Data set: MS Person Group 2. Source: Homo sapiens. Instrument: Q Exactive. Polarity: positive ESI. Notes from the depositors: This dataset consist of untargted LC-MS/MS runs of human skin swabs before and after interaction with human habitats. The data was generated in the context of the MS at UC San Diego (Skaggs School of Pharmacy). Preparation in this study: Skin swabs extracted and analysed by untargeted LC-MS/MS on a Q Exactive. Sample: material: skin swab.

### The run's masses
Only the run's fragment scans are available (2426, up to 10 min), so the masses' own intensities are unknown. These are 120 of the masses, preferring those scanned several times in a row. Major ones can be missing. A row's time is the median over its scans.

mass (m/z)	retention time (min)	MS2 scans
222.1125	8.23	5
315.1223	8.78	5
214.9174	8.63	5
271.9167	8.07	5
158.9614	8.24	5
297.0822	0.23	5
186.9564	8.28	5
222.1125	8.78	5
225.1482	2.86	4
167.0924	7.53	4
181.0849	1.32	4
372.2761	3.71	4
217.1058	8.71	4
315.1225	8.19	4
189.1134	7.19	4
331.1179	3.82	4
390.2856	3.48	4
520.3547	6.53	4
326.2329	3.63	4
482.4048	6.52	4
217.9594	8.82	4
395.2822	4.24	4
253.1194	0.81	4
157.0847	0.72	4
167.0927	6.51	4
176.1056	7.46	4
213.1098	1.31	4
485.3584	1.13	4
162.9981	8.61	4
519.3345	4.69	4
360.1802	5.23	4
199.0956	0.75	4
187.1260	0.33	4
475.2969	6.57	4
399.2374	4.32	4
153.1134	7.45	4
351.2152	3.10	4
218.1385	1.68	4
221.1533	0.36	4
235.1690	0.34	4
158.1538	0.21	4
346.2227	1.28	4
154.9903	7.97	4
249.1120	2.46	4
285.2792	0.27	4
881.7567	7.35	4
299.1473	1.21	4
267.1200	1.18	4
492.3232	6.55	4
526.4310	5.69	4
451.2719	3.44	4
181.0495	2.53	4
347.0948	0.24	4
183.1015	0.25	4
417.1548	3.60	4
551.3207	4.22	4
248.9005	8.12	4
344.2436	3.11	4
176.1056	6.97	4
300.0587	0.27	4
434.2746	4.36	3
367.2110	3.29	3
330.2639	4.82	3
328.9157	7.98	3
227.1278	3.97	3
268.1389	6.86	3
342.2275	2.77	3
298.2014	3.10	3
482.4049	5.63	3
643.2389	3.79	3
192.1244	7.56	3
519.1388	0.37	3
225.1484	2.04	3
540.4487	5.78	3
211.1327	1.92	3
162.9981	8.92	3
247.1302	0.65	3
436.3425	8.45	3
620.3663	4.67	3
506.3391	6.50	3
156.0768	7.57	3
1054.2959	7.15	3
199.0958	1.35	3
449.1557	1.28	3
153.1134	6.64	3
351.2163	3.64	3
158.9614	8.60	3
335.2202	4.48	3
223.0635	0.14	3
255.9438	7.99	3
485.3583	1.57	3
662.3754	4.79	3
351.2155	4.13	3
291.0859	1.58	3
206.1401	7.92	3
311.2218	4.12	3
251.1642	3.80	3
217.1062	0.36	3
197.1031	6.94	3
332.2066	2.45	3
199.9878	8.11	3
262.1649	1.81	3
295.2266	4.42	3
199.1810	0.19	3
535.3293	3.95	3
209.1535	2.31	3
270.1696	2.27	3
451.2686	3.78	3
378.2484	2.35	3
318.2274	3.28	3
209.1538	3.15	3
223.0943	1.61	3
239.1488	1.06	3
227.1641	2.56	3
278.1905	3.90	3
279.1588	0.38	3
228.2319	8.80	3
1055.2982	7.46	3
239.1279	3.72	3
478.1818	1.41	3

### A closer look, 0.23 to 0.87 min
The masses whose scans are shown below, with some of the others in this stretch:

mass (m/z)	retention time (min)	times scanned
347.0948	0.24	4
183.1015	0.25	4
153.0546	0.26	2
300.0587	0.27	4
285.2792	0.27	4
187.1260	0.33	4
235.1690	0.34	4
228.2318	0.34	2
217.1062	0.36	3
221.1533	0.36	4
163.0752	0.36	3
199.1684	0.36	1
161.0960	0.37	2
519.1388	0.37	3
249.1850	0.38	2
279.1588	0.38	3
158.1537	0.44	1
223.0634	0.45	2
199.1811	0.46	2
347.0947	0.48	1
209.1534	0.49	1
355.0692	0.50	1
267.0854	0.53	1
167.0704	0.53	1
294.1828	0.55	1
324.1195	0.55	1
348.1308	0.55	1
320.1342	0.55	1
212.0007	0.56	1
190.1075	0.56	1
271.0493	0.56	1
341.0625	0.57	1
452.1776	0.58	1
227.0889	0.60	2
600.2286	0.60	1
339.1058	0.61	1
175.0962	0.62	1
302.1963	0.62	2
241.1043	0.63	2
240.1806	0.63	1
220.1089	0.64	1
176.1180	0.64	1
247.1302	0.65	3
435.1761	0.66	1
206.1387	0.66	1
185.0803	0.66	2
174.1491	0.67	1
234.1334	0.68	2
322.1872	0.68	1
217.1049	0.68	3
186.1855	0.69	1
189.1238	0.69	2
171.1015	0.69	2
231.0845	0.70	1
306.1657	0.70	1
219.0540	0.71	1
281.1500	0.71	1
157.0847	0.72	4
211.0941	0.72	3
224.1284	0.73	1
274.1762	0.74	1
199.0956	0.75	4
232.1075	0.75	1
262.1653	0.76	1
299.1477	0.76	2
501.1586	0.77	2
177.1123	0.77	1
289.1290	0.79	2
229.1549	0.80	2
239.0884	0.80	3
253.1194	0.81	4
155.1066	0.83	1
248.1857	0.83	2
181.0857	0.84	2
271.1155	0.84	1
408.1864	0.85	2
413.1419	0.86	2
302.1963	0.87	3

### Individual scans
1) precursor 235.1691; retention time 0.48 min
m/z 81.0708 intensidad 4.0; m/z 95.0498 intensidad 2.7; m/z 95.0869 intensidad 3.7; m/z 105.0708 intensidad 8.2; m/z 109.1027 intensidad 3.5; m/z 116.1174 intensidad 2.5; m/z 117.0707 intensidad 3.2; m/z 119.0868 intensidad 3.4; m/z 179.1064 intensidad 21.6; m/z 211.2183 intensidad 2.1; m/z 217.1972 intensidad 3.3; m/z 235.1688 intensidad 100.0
[M+H]+ of C15H22O2, probably 3,5-Ditert-butyl-4-hydroxybenzaldehyde, CC(C)(C)c1cc(C=O)cc(C(C)(C)C)c1O. A better scan would help confirm this.
Chance of each structure for C15H22O2 [M+H]+:
  3,5-Ditert-butyl-4-hydroxybenzaldehyde, CC(C)(C)c1cc(C=O)cc(C(C)(C)C)c1O 0.80
  none of these 0.20
Assigned peaks:
  m/z 81.0708 C6H9+ loss of C9H14O2
  m/z 95.0498 C6H7O+ loss of C9H16O
  m/z 105.0708 C8H9+ loss of C7H14O2
  m/z 117.0707 C9H9+ loss of C6H14O2
  m/z 179.1064 C11H15O2+ (piece *c1cc(C=O)cc(C(C)(C)C)c1O)
  m/z 235.1688 precursor

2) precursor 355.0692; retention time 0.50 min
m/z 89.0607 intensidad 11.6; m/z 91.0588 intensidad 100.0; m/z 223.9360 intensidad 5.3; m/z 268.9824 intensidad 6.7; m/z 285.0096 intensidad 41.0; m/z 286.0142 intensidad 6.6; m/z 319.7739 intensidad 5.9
Likely siloxane background ion.

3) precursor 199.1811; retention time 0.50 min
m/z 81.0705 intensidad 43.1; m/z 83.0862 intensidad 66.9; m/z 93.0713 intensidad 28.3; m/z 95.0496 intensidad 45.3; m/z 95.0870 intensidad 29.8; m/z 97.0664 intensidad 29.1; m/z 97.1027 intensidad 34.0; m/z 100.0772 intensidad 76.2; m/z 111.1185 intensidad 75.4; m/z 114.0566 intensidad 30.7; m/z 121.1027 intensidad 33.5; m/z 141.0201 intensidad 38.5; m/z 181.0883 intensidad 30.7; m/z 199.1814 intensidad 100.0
Best ion formula, uncertain: C11H23N2O+. Another ion of the same compound would help confirm this. Much of the strong signal is not assigned to this ion.

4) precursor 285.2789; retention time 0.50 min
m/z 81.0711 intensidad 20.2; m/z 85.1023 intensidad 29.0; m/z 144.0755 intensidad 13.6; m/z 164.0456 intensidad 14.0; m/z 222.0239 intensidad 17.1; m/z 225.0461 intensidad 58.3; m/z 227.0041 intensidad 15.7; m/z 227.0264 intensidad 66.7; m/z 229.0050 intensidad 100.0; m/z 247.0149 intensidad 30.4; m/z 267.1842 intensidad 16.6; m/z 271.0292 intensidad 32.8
Best ion formula, uncertain: C18H37O2+. Much of the strong signal is not assigned to this ion.

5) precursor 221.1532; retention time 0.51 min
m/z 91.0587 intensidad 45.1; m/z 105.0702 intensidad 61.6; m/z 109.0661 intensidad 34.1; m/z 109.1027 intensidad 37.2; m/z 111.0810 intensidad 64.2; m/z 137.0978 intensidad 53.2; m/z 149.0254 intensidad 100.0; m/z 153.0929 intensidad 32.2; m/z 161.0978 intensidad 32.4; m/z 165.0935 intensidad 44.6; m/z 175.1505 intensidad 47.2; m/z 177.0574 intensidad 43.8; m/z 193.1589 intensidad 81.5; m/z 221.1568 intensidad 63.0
The ion at 111.0810 would be the monomer if this is a proton-bound dimer. Mass differences fit CO to 193.1589. Fragments with one fitting formula: 111.0810 C7H11O+, 105.0702 C8H9+. Formula: undetermined. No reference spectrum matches.

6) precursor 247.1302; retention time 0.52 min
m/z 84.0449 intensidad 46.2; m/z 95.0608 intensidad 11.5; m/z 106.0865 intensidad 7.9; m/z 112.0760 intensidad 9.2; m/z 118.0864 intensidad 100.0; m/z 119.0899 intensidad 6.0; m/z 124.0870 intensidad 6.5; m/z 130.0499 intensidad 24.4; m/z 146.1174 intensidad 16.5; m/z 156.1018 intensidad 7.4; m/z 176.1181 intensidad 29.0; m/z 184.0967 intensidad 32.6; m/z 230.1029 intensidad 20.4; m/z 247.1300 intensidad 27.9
Mass differences fit NH3 to 230.1029. Fragments with one fitting formula: 156.1018 C8H14NO2+, 146.1174 C7H16NO2+, 130.0499 C5H8NO3+, 124.0870 C6H10N3+, 118.0864 C5H12NO2+, 112.0760 C6H10NO+, 106.0865 C4H12NO2+, 95.0608 C5H7N2+, 84.0449 C4H6NO+. Formula: undetermined. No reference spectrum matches.

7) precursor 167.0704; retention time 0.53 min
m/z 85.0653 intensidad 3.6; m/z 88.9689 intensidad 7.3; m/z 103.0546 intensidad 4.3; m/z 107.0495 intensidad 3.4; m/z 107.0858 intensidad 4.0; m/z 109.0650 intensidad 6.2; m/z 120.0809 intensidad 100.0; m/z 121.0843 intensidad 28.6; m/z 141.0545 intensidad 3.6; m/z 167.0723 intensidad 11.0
Fragments with one fitting formula: 109.0650 C7H9O+. Formula: undetermined. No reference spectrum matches.

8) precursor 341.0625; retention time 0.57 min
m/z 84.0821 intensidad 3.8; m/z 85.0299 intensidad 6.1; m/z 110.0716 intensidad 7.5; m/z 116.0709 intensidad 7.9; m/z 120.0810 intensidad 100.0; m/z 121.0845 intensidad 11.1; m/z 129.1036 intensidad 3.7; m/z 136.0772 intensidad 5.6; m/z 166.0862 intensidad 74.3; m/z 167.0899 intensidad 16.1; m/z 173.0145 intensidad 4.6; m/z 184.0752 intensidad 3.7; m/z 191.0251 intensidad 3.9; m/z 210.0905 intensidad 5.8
Fragments with one fitting formula: 120.0810 C8H10N+, 116.0709 C5H10NO2+, 110.0716 C5H8N3+. Formula: undetermined. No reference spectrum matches.

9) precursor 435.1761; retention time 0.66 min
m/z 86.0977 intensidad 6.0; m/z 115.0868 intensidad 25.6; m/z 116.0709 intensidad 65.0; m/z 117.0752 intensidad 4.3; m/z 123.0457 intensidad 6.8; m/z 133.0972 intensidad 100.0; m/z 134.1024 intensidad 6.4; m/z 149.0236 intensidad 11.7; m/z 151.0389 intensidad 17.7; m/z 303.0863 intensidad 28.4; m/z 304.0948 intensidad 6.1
Fragments with one fitting formula: 133.0972 C5H13N2O2+, 116.0709 C5H10NO2+, 115.0868 C5H11N2O+. Formula: undetermined. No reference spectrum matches.

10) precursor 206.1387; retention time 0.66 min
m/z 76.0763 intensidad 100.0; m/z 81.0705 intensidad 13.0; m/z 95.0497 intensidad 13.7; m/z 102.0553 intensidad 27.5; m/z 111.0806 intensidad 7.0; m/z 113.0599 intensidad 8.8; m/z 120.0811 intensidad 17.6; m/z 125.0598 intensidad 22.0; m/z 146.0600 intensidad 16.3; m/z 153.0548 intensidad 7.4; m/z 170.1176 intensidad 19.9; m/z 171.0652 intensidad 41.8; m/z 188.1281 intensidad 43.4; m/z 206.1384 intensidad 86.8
[M+H]+ of C9H19NO4, probably Dexpanthenol, CC(C)(CO)C(O)C(=O)NCCCO.
Chance of each structure for C9H19NO4 [M+H]+:
  Dexpanthenol, CC(C)(CO)C(O)C(=O)NCCCO 0.78
  none of these 0.22
Assigned peaks:
  m/z 76.0763 C3H10NO+ loss of C6H10O3
  m/z 81.0705 C6H9+
  m/z 95.0497 C6H7O+
  m/z 102.0553 C4H8NO2+ (piece *C(=O)NCCCO)
  m/z 111.0806 C7H11O+
  m/z 113.0599 C6H9O2+
  m/z 120.0811 C8H10N+
  m/z 125.0598 C7H9O2+
  m/z 170.1176 C9H16NO2+ loss of 2 H2O
  m/z 188.1281 C9H18NO3+ loss of H2O
  m/z 206.1384 precursor

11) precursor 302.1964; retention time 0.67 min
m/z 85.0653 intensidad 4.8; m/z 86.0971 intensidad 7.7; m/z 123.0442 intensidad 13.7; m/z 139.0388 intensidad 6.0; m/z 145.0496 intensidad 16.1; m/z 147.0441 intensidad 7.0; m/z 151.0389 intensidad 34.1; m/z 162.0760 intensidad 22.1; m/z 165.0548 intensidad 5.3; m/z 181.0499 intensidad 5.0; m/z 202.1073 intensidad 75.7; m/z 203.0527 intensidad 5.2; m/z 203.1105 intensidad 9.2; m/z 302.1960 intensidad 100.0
Best ion formula, uncertain: C15H28NO5+.
Chance of each structure for C15H27NO5 [M+H]+:
  CC1(C)CC(O)CC(C)(C)N1CCOC(=O)CCC(=O)O 0.22
  CC1(C)CC(O)CC(C)(C)N1CCOC(=O)CCOC=O 0.08
  none of these 0.70
Assigned peaks:
  m/z 85.0653 C5H9O+
  m/z 86.0971 C5H12N+
  m/z 123.0442 C7H7O2+
  m/z 139.0388 C7H7O3+
  m/z 145.0496 C6H9O4+ loss of C9H19NO
  m/z 147.0441 C9H7O2+
  m/z 151.0389 C8H7O3+
  m/z 162.0760 C6H12NO4+ loss of C9H16O
  m/z 165.0548 C9H9O3+
  m/z 202.1073 C9H16NO4+ loss of C6H12O
  m/z 302.1960 precursor

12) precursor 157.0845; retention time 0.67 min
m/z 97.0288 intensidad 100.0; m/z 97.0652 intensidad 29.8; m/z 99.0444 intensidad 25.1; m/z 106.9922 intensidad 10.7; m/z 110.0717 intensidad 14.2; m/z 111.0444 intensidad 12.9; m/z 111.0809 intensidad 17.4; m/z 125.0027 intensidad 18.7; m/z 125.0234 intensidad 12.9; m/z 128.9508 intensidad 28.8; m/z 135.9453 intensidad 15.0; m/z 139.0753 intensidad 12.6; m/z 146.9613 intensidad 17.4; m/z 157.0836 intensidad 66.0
Mass differences fit H2O to 139.0753. Fragments with one fitting formula: 111.0809 C7H11O+, 111.0444 C6H7O2+, 110.0717 C5H8N3+, 99.0444 C5H7O2+, 97.0652 C6H9O+, 97.0288 C5H5O2+. Formula: undetermined. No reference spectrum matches.

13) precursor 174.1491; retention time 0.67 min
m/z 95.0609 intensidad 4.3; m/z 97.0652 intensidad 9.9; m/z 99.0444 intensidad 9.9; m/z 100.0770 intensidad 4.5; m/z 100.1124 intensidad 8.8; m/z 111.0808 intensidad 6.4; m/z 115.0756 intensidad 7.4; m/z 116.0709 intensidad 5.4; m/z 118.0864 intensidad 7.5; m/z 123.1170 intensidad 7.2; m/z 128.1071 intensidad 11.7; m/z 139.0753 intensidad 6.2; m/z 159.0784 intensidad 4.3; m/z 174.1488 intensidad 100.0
C9H20NO2+; most likely C9H19NO2 as [M+H]+. No structure assigned.
Assigned peaks:
  m/z 97.0652 C6H9O+
  m/z 100.1124 C6H14N+ loss of C3H6O2
  m/z 111.0808 C7H11O+
  m/z 115.0756 C6H11O2+ loss of C3H9N
  m/z 116.0709 C5H10NO2+ loss of C4H10
  m/z 118.0864 C5H12NO2+ loss of C4H8
  m/z 128.1071 C7H14NO+ loss of C2H6O
  m/z 174.1488 precursor

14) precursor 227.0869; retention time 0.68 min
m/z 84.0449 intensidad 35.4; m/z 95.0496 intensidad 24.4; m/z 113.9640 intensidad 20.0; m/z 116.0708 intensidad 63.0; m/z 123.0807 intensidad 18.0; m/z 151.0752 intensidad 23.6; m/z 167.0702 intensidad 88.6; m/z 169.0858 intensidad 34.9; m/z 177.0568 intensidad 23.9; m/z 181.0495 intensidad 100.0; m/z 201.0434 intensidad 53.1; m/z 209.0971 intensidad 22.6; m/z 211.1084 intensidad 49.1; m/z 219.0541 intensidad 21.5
Fragments with one fitting formula: 116.0708 C5H10NO2+, 95.0496 C6H7O+, 84.0449 C4H6NO+. Formula: undetermined. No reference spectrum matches.

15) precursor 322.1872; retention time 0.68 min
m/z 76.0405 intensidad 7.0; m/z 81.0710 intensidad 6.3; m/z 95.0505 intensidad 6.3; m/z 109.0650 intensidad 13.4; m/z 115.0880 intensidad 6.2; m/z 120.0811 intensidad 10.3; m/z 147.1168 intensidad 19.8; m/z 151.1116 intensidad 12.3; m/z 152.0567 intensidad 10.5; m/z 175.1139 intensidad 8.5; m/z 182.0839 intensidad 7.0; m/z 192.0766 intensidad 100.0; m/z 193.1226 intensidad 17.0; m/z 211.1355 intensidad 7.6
Best ion formula, uncertain: C15H24N5O3+.
Assigned peaks:
  m/z 109.0650 C7H9O+
  m/z 120.0811 C8H10N+
  m/z 147.1168 C11H15+ loss of C4H9N5O3
  m/z 151.1116 C10H15O+ loss of C5H9N5O2
  m/z 152.0567 C5H6N5O+ loss of C10H18O2
  m/z 192.0766 C9H10N3O2+ loss of C6H14N2O
  m/z 193.1226 C12H17O2+ loss of C3H7N5O

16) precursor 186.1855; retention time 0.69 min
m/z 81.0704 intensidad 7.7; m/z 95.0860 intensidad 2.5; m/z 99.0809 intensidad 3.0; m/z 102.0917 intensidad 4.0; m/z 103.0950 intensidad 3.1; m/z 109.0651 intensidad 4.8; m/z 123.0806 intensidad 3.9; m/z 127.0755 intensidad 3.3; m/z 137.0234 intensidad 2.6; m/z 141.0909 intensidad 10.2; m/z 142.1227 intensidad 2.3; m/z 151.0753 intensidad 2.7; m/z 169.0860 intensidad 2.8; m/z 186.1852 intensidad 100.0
Best ion formula, uncertain: C11H24NO+. The call may need more than this one scan.

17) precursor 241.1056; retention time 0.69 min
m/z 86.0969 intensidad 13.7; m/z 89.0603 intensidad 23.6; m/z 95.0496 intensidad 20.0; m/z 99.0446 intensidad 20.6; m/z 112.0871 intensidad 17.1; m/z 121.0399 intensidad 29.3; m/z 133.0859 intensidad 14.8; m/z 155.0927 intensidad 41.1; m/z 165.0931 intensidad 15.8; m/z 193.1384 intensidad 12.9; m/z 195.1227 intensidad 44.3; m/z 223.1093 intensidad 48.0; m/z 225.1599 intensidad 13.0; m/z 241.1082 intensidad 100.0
Fragments with one fitting formula: 155.0927 C6H11N4O+, 133.0859 C6H13O3+, 112.0871 C5H10N3+, 99.0446 C5H7O2+, 95.0496 C6H7O+, 89.0603 C4H9O2+, 86.0969 C5H12N+. Formula: undetermined. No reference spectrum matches.

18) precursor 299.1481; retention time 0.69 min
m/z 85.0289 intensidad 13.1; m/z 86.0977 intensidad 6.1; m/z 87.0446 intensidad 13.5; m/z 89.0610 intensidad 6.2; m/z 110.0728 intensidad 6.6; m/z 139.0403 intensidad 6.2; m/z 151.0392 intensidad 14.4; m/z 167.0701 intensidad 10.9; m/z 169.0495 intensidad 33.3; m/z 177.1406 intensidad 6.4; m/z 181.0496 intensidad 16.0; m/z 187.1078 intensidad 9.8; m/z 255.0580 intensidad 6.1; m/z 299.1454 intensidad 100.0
Fragments with one fitting formula: 87.0446 C4H7O2+, 85.0289 C4H5O2+. Formula: undetermined. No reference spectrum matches.

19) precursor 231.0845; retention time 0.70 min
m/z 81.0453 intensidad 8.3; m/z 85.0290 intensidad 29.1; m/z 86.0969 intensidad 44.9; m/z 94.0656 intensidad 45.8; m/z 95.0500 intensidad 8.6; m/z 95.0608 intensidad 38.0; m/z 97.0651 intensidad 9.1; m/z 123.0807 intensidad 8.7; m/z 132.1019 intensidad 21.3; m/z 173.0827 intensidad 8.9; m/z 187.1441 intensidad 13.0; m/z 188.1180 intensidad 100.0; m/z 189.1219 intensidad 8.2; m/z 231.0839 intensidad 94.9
Fragments with one fitting formula: 95.0608 C5H7N2+, 94.0656 C6H8N+, 81.0453 C4H5N2+. Formula: undetermined. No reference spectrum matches.

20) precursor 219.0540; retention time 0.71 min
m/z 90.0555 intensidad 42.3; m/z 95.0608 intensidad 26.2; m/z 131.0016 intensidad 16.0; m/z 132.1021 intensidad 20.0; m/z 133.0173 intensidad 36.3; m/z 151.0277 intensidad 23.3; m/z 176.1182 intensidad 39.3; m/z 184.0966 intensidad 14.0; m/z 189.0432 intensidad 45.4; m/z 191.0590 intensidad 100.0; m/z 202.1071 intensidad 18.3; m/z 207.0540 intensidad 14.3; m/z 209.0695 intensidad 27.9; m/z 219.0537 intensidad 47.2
Mass differences fit CO to 191.0590, CH2O to 189.0432. Fragments with one fitting formula: 95.0608 C5H7N2+, 90.0555 C3H8NO2+. Formula: undetermined. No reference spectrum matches.

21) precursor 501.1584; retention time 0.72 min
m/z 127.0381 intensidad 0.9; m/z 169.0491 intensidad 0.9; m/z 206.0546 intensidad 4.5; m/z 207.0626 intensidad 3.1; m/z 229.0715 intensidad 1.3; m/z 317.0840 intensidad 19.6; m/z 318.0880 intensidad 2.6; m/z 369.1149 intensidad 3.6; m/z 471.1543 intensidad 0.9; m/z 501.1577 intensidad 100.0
Tentatively COc1cc(OC)c(OC2OC(COC3OCC(O)(CO)C3O)C(O)C(O)C2O)c(OC)c1 or a related isomer (C20H30O13, [M+Na]+). Likely class: Organooxygen compounds.
Assigned peaks:
  m/z 127.0381 C6H7O3+
  m/z 169.0491 C8H9O4+
  m/z 206.0546 C9H11NaO4+•
  m/z 207.0626 C9H12NaO4+
  m/z 229.0715 C10H13O6+
  m/z 317.0840 C11H18NaO9+ loss of C9H12O4
  m/z 369.1149 C15H22NaO9+ loss of C5H8O4
  m/z 501.1577 precursor

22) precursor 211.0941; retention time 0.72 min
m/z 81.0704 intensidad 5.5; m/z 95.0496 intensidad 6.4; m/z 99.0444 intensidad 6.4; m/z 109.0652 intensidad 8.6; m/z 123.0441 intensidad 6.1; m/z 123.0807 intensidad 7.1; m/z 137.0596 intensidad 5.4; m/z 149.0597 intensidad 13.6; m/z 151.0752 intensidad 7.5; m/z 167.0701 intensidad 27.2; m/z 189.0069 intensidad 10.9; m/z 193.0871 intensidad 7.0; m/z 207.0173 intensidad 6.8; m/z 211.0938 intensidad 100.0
Fragments with one fitting formula: 99.0444 C5H7O2+, 81.0704 C6H9+. Formula: undetermined. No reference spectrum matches.

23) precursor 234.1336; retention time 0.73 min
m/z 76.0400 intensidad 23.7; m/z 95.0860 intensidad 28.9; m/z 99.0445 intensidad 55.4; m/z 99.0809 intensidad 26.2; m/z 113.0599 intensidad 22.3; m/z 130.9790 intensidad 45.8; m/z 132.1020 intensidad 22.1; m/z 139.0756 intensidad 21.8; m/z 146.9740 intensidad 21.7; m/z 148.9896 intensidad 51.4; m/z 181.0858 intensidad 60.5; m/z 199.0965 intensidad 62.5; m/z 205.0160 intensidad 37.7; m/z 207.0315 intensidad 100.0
Ion formula C10H20NO5+; adduct and structure open.
Assigned peaks:
  m/z 95.0860 C7H11+ loss of C3H9NO5
  m/z 99.0445 C5H7O2+ loss of C5H13NO3
  m/z 99.0809 C6H11O+ loss of C4H9NO4
  m/z 113.0599 C6H9O2+ loss of C4H11NO3
  m/z 139.0756 C8H11O2+
  m/z 181.0858 C10H13O3+ loss of 2 H2O + NH3
  m/z 199.0965 C10H15O4+ loss of H2O + NH3

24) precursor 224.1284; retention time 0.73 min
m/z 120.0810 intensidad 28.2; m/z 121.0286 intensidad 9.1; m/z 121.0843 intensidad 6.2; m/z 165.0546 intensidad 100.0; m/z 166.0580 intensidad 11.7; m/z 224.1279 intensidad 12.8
C12H18NO3+; most likely C12H18NO3 as [M]+. No structure assigned.
Chance of each structure for C12H18NO3 [M]+:
  4-Hydroxybenzoylcholine, C[N+](C)(C)CCOC(=O)c1ccc(O)cc1 0.30
  none of these 0.70
Assigned peaks:
  m/z 120.0810 C8H10N+ loss of C4H8O3
  m/z 121.0286 C7H5O2+ loss of C5H13NO
  m/z 165.0546 C9H9O3+ loss of C3H9N
  m/z 224.1279 precursor

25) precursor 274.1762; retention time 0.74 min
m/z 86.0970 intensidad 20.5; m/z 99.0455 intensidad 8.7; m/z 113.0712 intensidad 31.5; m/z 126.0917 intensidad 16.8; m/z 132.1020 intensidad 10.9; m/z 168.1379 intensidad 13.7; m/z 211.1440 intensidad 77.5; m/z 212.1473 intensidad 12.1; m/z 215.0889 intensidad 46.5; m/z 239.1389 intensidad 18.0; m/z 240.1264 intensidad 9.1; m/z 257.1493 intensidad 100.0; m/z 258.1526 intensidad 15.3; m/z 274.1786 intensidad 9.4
Best ion formula, uncertain: C12H24N3O4+. Another ion of the same compound would help confirm this.
Assigned peaks:
  m/z 86.0970 C5H12N+ loss of C7H12N2O4
  m/z 113.0712 C5H9N2O+ loss of C7H15NO3
  m/z 126.0917 C7H12NO+ loss of C5H12N2O3
  m/z 132.1020 C6H14NO2+ loss of C6H10N2O2
  m/z 168.1379 C10H18NO+ loss of C2H6N2O3
  m/z 211.1440 C11H19N2O2+ loss of CH5NO2
  m/z 239.1389 C12H19N2O3+ loss of H2O + NH3
  m/z 257.1493 C12H21N2O4+ loss of NH3
  m/z 274.1786 precursor

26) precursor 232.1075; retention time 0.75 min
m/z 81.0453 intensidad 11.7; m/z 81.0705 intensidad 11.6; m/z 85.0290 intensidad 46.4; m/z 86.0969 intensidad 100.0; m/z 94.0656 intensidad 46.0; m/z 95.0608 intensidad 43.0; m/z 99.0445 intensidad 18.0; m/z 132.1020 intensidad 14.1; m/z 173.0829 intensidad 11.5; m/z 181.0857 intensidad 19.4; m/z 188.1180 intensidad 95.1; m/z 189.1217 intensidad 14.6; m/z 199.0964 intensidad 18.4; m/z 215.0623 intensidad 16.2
Best ion formula, uncertain: C12H14N3O2+. The call may need more than this one scan.
Assigned peaks:
  m/z 81.0453 C4H5N2+ loss of C8H9NO2
  m/z 81.0705 C6H9+ loss of C6H5N3O2
  m/z 85.0290 C4H5O2+ loss of C8H9N3
  m/z 94.0656 C6H8N+ loss of C6H6N2O2
  m/z 95.0608 C5H7N2+ loss of C7H7NO2
  m/z 99.0445 C5H7O2+ loss of C7H7N3
  m/z 173.0829 C11H11NO+•
  m/z 181.0857 C8H11N3O2+•
  m/z 188.1180 C11H14N3+ loss of CO2

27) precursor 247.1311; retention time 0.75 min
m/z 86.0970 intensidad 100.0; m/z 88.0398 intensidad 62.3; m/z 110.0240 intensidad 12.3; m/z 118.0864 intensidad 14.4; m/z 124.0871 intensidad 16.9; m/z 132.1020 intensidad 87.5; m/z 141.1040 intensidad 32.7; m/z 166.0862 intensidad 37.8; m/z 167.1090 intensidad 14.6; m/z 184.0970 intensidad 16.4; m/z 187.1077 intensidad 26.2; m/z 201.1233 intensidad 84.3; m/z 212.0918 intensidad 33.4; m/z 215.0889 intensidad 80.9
Fragments with one fitting formula: 124.0871 C6H10N3+, 88.0398 C3H6NO2+, 86.0970 C5H12N+. Formula: undetermined. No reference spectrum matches.

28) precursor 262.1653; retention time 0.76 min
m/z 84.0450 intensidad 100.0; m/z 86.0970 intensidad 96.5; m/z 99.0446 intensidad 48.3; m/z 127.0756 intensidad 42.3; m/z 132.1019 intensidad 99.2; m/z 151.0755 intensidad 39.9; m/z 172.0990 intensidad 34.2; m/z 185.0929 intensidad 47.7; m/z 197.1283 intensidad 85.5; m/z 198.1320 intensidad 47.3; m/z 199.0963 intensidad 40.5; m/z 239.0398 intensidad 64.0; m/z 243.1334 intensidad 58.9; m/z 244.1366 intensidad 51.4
Best ion formula, uncertain: C12H24NO5+. A better scan would help confirm this.

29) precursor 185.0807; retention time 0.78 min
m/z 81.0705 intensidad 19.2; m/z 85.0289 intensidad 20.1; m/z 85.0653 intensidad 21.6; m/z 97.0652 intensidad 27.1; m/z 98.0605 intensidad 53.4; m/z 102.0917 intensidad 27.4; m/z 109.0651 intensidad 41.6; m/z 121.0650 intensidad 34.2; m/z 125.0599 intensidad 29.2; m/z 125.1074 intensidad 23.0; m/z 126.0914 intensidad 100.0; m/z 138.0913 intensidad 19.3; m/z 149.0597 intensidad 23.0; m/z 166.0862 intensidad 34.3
Ion formula C9H13O4+; adduct and structure open.
Assigned peaks:
  m/z 81.0705 C6H9+ loss of C3H4O4
  m/z 85.0289 C4H5O2+ loss of C5H8O2
  m/z 85.0653 C5H9O+ loss of C4H4O3
  m/z 97.0652 C6H9O+ loss of C3H4O3
  m/z 109.0651 C7H9O+ loss of C2H4O3
  m/z 121.0650 C8H9O+ loss of CH2O2 + H2O
  m/z 125.0599 C7H9O2+ loss of C2H4O2
  m/z 149.0597 C9H9O2+ loss of 2 H2O

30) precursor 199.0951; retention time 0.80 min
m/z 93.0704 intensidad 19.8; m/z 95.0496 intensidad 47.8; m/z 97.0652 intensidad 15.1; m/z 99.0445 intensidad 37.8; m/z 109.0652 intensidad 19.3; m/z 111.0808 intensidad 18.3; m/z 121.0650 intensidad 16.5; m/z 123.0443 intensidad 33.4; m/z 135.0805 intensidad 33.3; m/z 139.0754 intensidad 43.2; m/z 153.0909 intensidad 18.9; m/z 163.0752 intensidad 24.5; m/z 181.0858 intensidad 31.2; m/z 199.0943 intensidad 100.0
Mass differences fit H2O to 181.0858, 2 H2O to 163.0752, CH2O2 to 153.0909. Fragments with one fitting formula: 123.0443 C7H7O2+, 121.0650 C8H9O+, 111.0808 C7H11O+, 109.0652 C7H9O+, 99.0445 C5H7O2+, 97.0652 C6H9O+, 95.0496 C6H7O+, 93.0704 C7H9+. Formula: undetermined. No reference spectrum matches.

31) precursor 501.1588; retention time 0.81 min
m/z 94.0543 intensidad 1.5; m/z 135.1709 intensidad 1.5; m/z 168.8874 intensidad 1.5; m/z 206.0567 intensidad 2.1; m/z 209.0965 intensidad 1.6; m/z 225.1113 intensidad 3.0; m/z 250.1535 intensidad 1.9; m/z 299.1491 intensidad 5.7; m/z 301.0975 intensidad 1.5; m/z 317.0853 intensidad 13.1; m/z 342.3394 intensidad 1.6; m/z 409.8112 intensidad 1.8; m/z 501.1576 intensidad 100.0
C20H30NaO13+; most likely C20H30O13 as [M+Na]+. No structure assigned. A better scan would help confirm this.
Assigned peaks:
  m/z 206.0567 C11H10O4+•
  m/z 209.0965 C15H13O+
  m/z 225.1113 C12H17O4+
  m/z 299.1491 C15H23O6+
  m/z 317.0853 C11H18NaO9+ loss of C9H12O4
  m/z 501.1576 precursor

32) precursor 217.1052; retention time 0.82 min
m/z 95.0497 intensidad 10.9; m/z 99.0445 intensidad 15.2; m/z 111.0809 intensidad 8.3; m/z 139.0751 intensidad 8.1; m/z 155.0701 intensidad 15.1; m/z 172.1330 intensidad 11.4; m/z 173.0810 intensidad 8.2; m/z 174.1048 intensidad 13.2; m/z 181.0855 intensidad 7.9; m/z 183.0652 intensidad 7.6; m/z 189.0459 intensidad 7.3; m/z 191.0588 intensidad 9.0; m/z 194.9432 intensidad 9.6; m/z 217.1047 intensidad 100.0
Mass differences fit 2 H2O to 181.0855. Fragments with one fitting formula: 173.0810 C8H13O4+, 155.0701 C8H11O3+. Formula: undetermined. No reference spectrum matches.

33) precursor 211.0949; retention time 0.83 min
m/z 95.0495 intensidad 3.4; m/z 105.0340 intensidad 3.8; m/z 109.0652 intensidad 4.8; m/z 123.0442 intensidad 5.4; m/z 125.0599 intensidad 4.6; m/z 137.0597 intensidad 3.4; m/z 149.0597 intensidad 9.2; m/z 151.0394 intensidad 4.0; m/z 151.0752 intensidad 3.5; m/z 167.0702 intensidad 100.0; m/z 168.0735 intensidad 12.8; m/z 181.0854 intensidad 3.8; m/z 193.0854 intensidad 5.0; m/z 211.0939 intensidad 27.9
Best ion formula, uncertain: C9H16NaO4+. The call may need more than this one scan.

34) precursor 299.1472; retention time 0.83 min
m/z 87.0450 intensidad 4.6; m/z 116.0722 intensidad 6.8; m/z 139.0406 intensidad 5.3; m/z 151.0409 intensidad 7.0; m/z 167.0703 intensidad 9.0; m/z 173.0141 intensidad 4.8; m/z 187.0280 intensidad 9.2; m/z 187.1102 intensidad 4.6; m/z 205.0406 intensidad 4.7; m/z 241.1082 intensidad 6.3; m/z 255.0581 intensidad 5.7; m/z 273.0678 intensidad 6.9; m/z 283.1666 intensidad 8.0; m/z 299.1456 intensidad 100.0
Best ion formula, uncertain: C13H24NaO6+. A better scan would help confirm this.

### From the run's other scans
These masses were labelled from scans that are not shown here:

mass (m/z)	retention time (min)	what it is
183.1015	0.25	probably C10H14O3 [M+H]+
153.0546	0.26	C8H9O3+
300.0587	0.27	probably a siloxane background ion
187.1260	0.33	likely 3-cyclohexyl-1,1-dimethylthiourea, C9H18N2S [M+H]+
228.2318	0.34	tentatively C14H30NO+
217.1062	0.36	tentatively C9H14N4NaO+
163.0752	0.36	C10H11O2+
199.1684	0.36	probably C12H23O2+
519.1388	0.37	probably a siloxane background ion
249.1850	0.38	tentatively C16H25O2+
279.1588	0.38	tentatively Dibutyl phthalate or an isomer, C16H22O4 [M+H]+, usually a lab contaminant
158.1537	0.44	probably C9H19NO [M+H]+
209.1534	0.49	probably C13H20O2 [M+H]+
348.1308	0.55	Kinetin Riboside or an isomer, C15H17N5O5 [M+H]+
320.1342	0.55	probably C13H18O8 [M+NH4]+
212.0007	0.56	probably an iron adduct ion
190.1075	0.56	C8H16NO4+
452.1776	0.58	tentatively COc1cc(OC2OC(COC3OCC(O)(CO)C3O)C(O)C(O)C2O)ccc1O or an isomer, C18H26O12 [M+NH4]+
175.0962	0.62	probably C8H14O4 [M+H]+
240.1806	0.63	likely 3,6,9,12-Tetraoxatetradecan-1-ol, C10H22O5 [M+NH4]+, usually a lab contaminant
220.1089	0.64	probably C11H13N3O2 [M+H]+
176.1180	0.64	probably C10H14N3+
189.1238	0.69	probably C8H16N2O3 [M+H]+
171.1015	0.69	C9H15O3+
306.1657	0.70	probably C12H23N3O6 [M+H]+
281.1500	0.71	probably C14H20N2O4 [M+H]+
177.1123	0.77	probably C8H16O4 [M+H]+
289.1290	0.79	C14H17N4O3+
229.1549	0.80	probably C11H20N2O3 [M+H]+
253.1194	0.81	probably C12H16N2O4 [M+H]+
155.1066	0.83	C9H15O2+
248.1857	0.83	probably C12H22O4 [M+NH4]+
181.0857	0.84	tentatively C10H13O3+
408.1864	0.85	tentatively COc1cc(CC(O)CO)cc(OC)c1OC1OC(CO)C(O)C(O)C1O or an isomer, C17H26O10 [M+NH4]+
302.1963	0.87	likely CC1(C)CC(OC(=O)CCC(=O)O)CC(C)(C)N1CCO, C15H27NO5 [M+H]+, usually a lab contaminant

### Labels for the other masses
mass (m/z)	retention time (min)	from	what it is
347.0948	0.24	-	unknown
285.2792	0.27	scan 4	tentatively C18H37O2+ (the spectrum may be mixed)
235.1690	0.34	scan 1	likely 3,5-Ditert-butyl-4-hydroxybenzaldehyde, C15H22O2 [M+H]+, usually a lab contaminant
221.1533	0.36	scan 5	unknown
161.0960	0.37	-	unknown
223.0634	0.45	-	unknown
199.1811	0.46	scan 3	tentatively C11H23N2O+ (the spectrum may be mixed)
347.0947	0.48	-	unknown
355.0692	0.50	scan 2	probably a siloxane background ion
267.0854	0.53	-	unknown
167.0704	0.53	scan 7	unknown
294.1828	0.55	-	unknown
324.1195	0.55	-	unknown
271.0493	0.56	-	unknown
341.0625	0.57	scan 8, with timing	probably [M+K]+ of the molecule that gives 320.1342 (C13H18O8)
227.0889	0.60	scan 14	unknown
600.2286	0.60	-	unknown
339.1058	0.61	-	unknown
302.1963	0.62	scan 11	tentatively C15H28NO5+
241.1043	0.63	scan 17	unknown
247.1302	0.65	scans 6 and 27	unknown
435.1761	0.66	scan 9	unknown
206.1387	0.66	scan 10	likely Dexpanthenol, C9H19NO4 [M+H]+
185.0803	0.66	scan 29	C9H13O4+
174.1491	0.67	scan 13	probably C9H19NO2 [M+H]+
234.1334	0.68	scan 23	C10H20NO5+
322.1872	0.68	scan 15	tentatively C15H24N5O3+
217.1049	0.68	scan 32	unknown
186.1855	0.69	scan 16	tentatively C11H24NO+
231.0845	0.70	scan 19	unknown
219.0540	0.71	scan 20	unknown
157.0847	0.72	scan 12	unknown
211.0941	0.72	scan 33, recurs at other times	tentatively C9H16NaO4+ (perhaps background, or a peak's tail)
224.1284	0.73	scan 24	probably C12H18NO3 [M]+
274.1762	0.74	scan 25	tentatively C12H24N3O4+
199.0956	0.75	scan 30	unknown
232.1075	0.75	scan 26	tentatively C12H14N3O2+
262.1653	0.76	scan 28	tentatively C12H24NO5+
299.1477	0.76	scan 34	tentatively C13H24NaO6+
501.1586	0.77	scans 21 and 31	tentatively COc1cc(OC)c(OC2OC(COC3OCC(O)(CO)C3O)C(O)C(O)C2O)c(OC)c1 or an isomer, C20H30O13 [M+Na]+
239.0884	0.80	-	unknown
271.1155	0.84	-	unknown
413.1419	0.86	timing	probably [M+Na]+ of the molecule that gives 408.1864 (tentatively COc1cc(CC(O)CO)cc(OC)c1OC1OC(CO)C(O)C(O)C1O or an isomer)

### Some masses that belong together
- At 0.55 min, 2 masses probably come from one molecule, C13H18O8: 320.1342 [M+NH4]+ and 341.0625 [M+K]+.
- At 0.85 min, 2 masses probably come from one molecule, tentatively COc1cc(CC(O)CO)cc(OC)c1OC1OC(CO)C(O)C(O)C1O or an isomer (C17H26O10): 408.1864 [M+NH4]+ and 413.1419 [M+Na]+.